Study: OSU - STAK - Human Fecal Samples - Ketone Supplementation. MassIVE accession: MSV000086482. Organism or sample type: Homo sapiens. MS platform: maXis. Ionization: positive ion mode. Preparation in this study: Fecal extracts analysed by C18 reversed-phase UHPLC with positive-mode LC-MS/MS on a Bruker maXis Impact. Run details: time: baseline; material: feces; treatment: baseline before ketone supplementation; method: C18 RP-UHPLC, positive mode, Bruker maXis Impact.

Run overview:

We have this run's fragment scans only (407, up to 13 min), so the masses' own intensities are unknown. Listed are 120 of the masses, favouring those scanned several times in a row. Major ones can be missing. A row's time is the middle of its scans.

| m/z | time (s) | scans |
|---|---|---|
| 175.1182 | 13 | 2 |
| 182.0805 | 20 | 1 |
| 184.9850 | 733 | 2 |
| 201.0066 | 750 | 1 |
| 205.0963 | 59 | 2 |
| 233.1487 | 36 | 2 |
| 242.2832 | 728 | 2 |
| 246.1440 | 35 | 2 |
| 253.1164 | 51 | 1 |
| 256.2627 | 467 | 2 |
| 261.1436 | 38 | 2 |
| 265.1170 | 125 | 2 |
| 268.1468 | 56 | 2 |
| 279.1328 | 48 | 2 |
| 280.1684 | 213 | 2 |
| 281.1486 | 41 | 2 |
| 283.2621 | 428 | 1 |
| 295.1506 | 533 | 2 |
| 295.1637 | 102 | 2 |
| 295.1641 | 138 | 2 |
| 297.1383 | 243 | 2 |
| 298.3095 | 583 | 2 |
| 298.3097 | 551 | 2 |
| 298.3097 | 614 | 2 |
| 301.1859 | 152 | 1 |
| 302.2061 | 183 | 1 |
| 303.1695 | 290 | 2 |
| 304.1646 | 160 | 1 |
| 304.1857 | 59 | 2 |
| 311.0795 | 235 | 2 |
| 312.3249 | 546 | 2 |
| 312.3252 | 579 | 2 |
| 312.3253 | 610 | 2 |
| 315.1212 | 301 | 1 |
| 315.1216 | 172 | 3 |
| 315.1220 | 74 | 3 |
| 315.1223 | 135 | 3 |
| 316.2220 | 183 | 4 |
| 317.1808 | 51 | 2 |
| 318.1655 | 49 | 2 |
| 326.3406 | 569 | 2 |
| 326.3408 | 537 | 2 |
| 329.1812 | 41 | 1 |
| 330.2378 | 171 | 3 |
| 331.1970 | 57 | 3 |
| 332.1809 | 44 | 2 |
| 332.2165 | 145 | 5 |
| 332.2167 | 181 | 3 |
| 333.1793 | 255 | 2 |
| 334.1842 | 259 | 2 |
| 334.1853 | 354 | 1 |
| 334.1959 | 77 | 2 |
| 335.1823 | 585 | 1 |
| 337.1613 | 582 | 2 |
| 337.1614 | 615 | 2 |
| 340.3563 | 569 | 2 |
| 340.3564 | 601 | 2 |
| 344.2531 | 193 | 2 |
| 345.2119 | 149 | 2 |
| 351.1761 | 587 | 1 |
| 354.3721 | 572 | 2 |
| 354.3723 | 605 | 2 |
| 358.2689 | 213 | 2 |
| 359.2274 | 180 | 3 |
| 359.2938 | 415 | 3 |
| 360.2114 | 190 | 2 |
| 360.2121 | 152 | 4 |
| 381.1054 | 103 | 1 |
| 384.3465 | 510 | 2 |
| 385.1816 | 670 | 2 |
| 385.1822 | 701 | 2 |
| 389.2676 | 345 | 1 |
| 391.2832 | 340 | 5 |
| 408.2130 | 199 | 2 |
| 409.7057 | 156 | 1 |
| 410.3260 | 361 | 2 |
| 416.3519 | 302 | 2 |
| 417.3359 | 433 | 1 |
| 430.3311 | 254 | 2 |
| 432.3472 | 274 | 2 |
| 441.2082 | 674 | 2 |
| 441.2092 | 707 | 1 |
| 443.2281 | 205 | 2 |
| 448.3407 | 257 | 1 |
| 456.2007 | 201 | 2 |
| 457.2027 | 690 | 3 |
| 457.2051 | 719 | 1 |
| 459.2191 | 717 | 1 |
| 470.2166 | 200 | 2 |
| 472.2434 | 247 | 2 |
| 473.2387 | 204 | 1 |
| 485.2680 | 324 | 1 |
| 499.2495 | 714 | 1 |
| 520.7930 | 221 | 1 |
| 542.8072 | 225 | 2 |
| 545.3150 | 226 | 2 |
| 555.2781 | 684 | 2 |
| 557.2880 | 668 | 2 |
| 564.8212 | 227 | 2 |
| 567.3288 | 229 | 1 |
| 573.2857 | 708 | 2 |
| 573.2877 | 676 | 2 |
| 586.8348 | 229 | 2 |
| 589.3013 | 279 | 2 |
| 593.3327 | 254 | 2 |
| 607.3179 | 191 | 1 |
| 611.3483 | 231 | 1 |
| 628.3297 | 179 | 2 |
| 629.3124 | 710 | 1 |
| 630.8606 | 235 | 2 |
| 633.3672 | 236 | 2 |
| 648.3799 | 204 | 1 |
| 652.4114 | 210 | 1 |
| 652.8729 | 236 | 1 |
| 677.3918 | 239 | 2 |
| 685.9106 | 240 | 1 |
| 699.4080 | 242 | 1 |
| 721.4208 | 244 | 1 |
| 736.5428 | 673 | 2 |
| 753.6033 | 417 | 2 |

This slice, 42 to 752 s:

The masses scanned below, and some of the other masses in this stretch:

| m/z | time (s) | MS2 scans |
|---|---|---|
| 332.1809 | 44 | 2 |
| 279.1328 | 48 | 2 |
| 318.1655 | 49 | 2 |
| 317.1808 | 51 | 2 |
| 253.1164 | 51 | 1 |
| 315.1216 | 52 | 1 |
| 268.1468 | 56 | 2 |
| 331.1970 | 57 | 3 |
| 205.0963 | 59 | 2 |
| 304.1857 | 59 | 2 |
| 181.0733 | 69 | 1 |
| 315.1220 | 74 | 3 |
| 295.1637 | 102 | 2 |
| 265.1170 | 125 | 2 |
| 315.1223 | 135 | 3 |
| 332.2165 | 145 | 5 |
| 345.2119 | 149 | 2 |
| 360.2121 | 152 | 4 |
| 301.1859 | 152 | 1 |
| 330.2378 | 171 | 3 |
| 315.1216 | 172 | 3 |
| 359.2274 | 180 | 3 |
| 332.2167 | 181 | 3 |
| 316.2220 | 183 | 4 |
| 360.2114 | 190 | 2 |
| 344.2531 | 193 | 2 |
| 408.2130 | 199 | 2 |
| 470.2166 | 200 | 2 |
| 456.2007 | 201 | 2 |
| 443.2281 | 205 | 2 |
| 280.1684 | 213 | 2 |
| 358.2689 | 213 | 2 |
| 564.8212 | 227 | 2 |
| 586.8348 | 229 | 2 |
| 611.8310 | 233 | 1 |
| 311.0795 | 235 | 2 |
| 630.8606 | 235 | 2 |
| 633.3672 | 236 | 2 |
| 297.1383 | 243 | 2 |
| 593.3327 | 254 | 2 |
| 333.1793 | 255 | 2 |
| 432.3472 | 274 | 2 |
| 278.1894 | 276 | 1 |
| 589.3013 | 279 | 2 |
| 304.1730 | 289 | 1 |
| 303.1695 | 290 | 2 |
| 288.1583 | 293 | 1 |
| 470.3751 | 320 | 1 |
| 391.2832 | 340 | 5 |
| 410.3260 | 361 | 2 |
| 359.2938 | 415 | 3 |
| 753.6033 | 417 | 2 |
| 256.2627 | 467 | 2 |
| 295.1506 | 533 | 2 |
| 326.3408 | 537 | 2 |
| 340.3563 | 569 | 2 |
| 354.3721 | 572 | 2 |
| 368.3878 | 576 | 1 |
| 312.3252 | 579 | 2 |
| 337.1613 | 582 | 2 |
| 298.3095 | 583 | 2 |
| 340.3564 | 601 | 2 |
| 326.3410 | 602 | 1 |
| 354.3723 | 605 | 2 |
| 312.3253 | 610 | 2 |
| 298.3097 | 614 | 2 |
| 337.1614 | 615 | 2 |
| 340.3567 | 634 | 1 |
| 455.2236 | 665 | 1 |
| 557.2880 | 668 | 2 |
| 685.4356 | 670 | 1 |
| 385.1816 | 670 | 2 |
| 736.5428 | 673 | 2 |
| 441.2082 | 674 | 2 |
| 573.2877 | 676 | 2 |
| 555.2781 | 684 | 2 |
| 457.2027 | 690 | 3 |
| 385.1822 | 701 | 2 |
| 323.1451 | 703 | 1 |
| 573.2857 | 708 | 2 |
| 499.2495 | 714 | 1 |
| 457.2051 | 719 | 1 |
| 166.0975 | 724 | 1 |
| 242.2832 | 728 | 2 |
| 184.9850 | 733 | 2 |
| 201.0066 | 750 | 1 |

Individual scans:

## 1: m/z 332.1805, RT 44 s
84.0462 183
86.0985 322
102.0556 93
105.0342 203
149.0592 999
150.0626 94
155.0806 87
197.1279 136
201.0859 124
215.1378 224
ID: Best ion formula, uncertain: C14H26N3O6+. The call may need more than this one scan.
Peak formulas, by exact mass: m/z 201.0859 C8H13N2O4+; m/z 197.1279 C10H17N2O2+; m/z 155.0806 C7H11N2O2+; m/z 149.0592 C9H9O2+; m/z 105.0342 C7H5O+; m/z 102.0556 C4H8NO2+

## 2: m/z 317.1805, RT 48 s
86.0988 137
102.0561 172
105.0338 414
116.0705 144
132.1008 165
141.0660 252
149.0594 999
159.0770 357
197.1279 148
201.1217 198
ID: Best ion formula, uncertain: C13H25N4O5+. The call may need more than this one scan.
Peak formulas, by exact mass: m/z 197.1279 C10H17N2O2+; m/z 159.0770 C6H11N2O3+; m/z 149.0594 C9H9O2+; m/z 141.0660 C6H9N2O2+; m/z 116.0705 C5H10NO2+; m/z 105.0338 C7H5O+
Possible structures for C13H24N4O5 [M+H]+ (probability): Gln-Ala-Val, CC(NC(=O)C(N)CCC(N)=O)C(=O)NC(C(=O)O)C(C)C, p=0.30; none of these, p=0.70

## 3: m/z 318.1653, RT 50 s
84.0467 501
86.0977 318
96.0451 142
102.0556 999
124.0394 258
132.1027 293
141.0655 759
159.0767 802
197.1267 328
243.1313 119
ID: Ion C13H24N3O6+, likely [M+H]+ of C13H23N3O6; structure open. This scan alone may not settle the call.
Peak formulas, by exact mass: m/z 159.0767 C6H11N2O3+; m/z 141.0655 C6H9N2O2+; m/z 132.1027 C6H14NO2+; m/z 124.0394 C6H6NO2+; m/z 102.0556 C4H8NO2+; m/z 96.0451 C5H6NO+
Possible structures for C13H23N3O6 [M+H]+ (probability): Asp-Leu-Ala, CC(C)CC(NC(=O)C(N)CC(=O)O)C(=O)NC(C)C(=O)O, p=0.18; Ile-Asp-Ala, CCC(C)C(N)C(=O)NC(CC(=O)O)C(=O)NC(C)C(=O)O, p=0.16; Asp-Ile-Ala, CCC(C)C(NC(=O)C(N)CC(=O)O)C(=O)NC(C)C(=O)O, p=0.14; Leu-Asp-Ala, CC(C)CC(N)C(=O)NC(CC(=O)O)C(=O)NC(C)C(=O)O, p=0.12; none of these, p=0.40

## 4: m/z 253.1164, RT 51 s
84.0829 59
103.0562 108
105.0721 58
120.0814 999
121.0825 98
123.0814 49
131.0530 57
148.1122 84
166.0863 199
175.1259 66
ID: Fragments with one fitting formula: 148.1122 C10H14N+. Ranked ion formulas (unconfirmed): C12H17N2O4+ 0.14. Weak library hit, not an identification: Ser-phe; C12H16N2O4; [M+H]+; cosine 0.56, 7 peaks.

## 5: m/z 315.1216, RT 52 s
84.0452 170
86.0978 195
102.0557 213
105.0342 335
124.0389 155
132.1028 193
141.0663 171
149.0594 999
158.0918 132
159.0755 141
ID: Fragments with one fitting formula: 159.0755 C6H11N2O3+, 158.0918 C6H12N3O2+.

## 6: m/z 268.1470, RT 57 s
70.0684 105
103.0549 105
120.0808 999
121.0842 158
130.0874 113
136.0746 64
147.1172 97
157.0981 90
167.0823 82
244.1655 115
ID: Fragments with one fitting formula: 147.1172 C11H15+, 120.0808 C8H10N+. Possible markers: 120.0808 (phenylalanine immonium).

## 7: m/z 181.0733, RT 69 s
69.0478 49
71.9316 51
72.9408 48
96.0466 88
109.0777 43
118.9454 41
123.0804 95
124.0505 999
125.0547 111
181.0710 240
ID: Fragments with one fitting formula: 124.0505 C5H6N3O+, 123.0804 C8H11O+.

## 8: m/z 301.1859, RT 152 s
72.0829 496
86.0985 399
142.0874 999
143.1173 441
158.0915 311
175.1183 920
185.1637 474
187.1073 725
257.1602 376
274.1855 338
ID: Best ion formula, uncertain: C13H25N4O4+. The call may need more than this one scan.
Peak formulas, by exact mass: m/z 257.1602 C11H21N4O3+ loss of C2H4O; m/z 187.1073 C8H15N2O3+; m/z 185.1637 C10H21N2O+; m/z 175.1183 C6H15N4O2+; m/z 158.0915 C6H12N3O2+; m/z 143.1173 C7H15N2O+
Possible structures for C13H24N4O4 [M+H]+ (probability): CC(C)CC(N)C(=O)NCC(=O)N1CC(O)CC1C(N)=O (in silico), p=0.08; CCC(C)C(N)C(=O)NCC(=O)N1CC(O)CC1C(N)=O (in silico), p=0.04; none of these, p=0.88

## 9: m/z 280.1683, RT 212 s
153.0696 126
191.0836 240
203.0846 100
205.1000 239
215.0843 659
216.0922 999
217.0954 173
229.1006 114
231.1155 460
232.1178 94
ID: Ion formula C19H22NO+; adduct and structure open.

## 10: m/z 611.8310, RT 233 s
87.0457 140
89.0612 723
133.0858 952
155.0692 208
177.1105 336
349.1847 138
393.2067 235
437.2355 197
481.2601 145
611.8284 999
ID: Fragments with one fitting formula: 133.0858 C6H13O3+. Possible markers: 133.0858 (polyethylene glycol unit).

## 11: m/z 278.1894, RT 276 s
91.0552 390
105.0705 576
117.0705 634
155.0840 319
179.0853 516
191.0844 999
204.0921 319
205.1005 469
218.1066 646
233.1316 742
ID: Ion formula C20H24N+; adduct and structure open. Likely class: Dibenzocycloheptenes. This scan alone may not settle the call.
Peak formulas, by exact mass: m/z 233.1316 C18H17+ loss of C2H7N; m/z 205.1005 C16H13+ loss of C4H11N; m/z 191.0844 C15H11+ loss of C5H13N; m/z 179.0853 C14H11+ loss of C6H13N; m/z 117.0705 C9H9+; m/z 105.0705 C8H9+

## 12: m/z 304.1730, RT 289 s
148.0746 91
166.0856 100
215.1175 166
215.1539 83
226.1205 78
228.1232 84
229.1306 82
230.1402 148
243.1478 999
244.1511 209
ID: Ion C17H23N2O3+, likely [M+H]+ of C17H22N2O3; structure open. The selected precursor is its M+1 isotope peak.

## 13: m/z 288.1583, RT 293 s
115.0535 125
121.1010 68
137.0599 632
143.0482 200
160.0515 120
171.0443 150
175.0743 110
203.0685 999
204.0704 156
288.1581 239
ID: Best ion formula, uncertain: C17H22NO3+. The call may need more than this one scan.
Peak formulas, by exact mass: m/z 288.1581 precursor; m/z 175.0743 C11H11O2+; m/z 171.0443 C11H7O2+; m/z 160.0515 C10H8O2+•; m/z 143.0482 C10H7O+; m/z 137.0599 C8H9O2+; m/z 121.1010 C9H13+; m/z 115.0535 C9H7+

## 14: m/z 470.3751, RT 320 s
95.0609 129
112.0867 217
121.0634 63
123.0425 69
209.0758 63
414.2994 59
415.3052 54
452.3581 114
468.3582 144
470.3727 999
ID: Fragments with one fitting formula: 112.0867 C5H10N3+, 95.0609 C5H7N2+.

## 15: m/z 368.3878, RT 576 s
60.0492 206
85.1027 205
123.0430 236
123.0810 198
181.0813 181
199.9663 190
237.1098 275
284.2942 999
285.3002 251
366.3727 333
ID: Best ion formula, uncertain: C24H50NO+.

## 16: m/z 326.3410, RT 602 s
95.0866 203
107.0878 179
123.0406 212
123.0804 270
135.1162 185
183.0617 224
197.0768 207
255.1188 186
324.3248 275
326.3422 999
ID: Best ion formula, uncertain: C21H44NO+.

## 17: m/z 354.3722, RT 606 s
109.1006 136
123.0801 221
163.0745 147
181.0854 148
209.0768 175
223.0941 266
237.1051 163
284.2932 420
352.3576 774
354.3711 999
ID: Best ion formula, uncertain: C23H48NO+.

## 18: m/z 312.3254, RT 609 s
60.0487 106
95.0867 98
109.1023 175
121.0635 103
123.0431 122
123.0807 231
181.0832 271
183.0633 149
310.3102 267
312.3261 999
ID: Best ion formula, uncertain: C20H42NO+. This scan alone may not settle the call.

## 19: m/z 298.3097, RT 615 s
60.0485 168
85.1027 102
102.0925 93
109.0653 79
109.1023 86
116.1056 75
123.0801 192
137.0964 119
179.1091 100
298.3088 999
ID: Best ion formula, uncertain: C19H40NO+.

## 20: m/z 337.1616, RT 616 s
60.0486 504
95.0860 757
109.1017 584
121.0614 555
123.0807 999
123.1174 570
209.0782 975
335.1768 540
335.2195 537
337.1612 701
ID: Fragments with one fitting formula: 123.1174 C9H15+, 123.0807 C8H11O+, 109.1017 C8H13+, 95.0860 C7H11+.

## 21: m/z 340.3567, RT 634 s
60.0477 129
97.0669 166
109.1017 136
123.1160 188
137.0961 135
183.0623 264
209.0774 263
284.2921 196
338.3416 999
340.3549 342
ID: Ion formula C22H46NO+; adduct and structure open. This scan alone may not settle the call.

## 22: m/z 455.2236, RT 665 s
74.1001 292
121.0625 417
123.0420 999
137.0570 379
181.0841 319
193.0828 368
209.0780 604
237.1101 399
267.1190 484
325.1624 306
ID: Ion C21H36NaO9+, likely [M+Na]+ of C21H36O9; structure open. This scan alone may not settle the call.
Peak formulas, by exact mass: m/z 325.1624 C15H26NaO6+; m/z 267.1190 C12H20NaO5+; m/z 237.1101 C11H18NaO4+; m/z 209.0780 C9H14NaO4+; m/z 193.0828 C9H14NaO3+; m/z 181.0841 C8H14NaO3+; m/z 137.0570 C6H10NaO2+; m/z 123.0420 C5H8NaO2+; m/z 121.0625 C6H10NaO+

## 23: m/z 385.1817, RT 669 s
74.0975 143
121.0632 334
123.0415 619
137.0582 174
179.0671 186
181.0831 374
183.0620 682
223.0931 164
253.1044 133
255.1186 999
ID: Unknown.

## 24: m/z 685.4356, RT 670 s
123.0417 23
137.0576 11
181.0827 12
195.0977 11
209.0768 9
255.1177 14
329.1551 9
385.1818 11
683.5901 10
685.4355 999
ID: Best ion formula, uncertain: C42H63NaO4P+. Another ion of the same compound would help confirm this.

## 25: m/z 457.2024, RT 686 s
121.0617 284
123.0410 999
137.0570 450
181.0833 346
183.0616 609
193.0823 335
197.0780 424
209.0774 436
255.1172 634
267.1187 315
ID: Ion C20H34NaO10+, likely [M+Na]+ of C20H34O10; structure open. This scan alone may not settle the call.
Peak formulas, by exact mass: m/z 209.0774 C9H14NaO4+; m/z 197.0780 C8H14NaO4+; m/z 193.0823 C9H14NaO3+; m/z 183.0616 C7H12NaO4+; m/z 181.0833 C8H14NaO3+; m/z 137.0570 C6H10NaO2+; m/z 123.0410 C5H8NaO2+; m/z 121.0617 C6H10NaO+

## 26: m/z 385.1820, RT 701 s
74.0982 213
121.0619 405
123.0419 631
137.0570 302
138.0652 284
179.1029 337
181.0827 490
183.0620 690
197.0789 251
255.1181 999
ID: Best ion formula, uncertain: C17H30NaO8+.
Peak formulas, by exact mass: m/z 197.0789 C8H14NaO4+; m/z 183.0620 C7H12NaO4+; m/z 181.0827 C8H14NaO3+; m/z 137.0570 C6H10NaO2+; m/z 123.0419 C5H8NaO2+; m/z 121.0619 C6H10NaO+

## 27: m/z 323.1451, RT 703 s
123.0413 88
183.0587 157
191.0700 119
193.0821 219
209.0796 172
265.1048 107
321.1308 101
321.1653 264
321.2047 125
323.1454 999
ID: Best ion formula, uncertain: C15H24NaO6+. The call may need more than this one scan.

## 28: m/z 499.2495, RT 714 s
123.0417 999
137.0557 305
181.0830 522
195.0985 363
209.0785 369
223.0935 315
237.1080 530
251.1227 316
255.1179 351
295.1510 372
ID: Not annotated.

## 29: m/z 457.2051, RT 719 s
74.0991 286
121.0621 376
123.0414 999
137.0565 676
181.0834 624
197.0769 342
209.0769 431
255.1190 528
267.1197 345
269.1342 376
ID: Ion C20H34NaO10+, likely [M+Na]+ of C20H34O10; structure open. This scan alone may not settle the call.
Peak formulas, by exact mass: m/z 267.1197 C12H20NaO5+; m/z 255.1190 C11H20NaO5+; m/z 181.0834 C8H14NaO3+; m/z 137.0565 C6H10NaO2+; m/z 123.0414 C5H8NaO2+; m/z 121.0621 C6H10NaO+

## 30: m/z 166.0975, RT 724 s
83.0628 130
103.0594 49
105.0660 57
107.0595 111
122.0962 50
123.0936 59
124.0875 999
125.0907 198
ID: Best ion formula, uncertain: C8H12N3O+. This scan alone may not settle the call.
Peak formulas, by exact mass: m/z 124.0875 C6H10N3+ loss of C2H2O; m/z 107.0595 C6H7N2+ loss of C2H5NO

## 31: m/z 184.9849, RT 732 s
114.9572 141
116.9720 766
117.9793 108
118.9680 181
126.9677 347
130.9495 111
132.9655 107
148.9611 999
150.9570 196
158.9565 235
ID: Likely inorganic or metal-containing ion.

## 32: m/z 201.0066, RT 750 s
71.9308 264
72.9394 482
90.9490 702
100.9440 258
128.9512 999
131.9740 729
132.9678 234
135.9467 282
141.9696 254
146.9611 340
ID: Likely inorganic or metal-containing ion.

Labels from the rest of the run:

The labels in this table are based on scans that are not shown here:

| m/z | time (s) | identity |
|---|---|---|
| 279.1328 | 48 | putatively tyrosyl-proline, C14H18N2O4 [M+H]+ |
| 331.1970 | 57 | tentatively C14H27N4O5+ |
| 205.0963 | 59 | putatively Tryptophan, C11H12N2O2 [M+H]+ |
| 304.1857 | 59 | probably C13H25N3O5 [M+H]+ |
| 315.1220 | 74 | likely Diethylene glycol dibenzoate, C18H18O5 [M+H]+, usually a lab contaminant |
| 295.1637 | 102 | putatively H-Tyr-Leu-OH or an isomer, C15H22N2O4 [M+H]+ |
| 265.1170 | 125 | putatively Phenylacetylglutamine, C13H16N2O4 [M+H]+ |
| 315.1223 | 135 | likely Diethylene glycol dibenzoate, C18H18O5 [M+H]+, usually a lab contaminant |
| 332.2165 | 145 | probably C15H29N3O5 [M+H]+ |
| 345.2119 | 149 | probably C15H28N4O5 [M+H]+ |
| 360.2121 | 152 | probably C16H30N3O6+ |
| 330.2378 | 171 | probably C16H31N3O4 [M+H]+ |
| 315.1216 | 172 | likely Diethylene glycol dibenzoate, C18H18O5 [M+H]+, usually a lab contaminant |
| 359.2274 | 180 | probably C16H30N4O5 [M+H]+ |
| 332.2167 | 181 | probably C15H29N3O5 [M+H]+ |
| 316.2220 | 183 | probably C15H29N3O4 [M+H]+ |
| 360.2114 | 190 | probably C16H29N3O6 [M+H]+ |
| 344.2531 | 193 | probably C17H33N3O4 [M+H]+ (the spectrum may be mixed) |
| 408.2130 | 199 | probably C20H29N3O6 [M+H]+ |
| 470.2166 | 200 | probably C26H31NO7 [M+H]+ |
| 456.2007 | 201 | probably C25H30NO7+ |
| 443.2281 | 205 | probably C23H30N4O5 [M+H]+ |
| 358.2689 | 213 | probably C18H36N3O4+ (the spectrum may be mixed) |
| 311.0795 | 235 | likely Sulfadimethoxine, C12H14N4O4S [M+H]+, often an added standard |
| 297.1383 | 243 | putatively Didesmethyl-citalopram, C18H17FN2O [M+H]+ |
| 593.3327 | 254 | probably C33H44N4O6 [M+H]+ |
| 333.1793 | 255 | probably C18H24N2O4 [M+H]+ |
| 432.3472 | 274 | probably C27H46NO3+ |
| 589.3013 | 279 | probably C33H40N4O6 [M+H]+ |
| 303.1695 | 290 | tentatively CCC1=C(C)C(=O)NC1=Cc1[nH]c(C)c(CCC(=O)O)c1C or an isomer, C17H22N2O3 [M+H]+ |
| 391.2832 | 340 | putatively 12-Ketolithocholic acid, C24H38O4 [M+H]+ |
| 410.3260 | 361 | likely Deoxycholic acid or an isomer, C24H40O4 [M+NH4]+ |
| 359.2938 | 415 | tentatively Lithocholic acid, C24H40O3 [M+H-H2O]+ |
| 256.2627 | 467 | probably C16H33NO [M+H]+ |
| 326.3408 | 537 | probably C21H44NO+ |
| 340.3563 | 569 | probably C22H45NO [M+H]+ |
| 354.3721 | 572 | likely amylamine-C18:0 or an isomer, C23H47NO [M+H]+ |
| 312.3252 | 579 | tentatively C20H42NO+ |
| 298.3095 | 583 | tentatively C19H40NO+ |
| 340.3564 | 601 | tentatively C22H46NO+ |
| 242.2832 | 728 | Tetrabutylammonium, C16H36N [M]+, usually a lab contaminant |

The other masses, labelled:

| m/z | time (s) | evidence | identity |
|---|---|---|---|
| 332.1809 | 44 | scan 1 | tentatively C14H26N3O6+ |
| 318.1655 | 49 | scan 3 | probably C13H23N3O6 [M+H]+ |
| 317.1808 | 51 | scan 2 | tentatively C13H25N4O5+ |
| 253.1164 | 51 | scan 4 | unknown |
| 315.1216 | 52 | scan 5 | unknown |
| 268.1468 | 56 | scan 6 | unknown |
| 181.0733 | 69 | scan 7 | unknown |
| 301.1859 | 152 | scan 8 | tentatively C13H25N4O4+ |
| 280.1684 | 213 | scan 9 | probably C19H22NO+ |
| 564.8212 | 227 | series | probably a PEG-type polymer or detergent, one of a series 44.026 Da apart in neutral mass |
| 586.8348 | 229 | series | probably a PEG-type polymer or detergent, one of a series 44.026 Da apart in neutral mass |
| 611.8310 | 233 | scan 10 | unknown |
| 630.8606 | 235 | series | probably a PEG-type polymer or detergent, one of a series 44.026 Da apart in neutral mass |
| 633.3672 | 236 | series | probably a PEG-type polymer or detergent, one of a series 44.026 Da apart in neutral mass |
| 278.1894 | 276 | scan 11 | probably C20H24N+ |
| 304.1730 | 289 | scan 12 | perhaps an isotope peak of C17H23N2O3+ |
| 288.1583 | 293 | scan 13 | tentatively C17H22NO3+ |
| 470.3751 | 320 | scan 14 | unknown |
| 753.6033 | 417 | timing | probably [2M+H]+ of the molecule that gives 359.2938 (tentatively Lithocholic acid) |
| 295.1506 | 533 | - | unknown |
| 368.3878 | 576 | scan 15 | tentatively C24H50NO+ |
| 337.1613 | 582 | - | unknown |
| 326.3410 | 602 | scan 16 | tentatively C21H44NO+ |
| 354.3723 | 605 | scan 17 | tentatively C23H48NO+ |
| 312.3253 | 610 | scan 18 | tentatively C20H42NO+ |
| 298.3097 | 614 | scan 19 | tentatively C19H40NO+ |
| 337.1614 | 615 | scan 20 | unknown |
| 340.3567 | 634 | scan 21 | probably C22H46NO+ |
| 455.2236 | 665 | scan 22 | probably C21H36O9 [M+Na]+ |
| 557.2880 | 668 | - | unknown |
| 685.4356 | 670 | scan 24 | tentatively C42H63NaO4P+ |
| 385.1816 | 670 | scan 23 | unknown |
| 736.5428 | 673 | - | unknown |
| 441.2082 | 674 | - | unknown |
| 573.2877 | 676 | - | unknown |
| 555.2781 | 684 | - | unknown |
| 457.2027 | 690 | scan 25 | probably C20H34O10 [M+Na]+ |
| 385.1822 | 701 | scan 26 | tentatively C17H30NaO8+ |
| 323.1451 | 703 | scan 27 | tentatively C15H24NaO6+ |
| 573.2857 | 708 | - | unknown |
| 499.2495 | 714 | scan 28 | unknown |
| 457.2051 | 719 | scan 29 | probably C20H34O10 [M+Na]+ |
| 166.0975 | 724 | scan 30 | tentatively C8H12N3O+ |
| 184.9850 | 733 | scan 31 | probably an inorganic or metal-containing ion |
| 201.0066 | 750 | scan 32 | probably an inorganic or metal-containing ion |

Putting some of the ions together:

- At 415 s, 2 masses probably come from one molecule, tentatively Lithocholic acid (C24H40O3): 359.2938 [M+H-H2O]+ and 753.6033 [2M+H]+.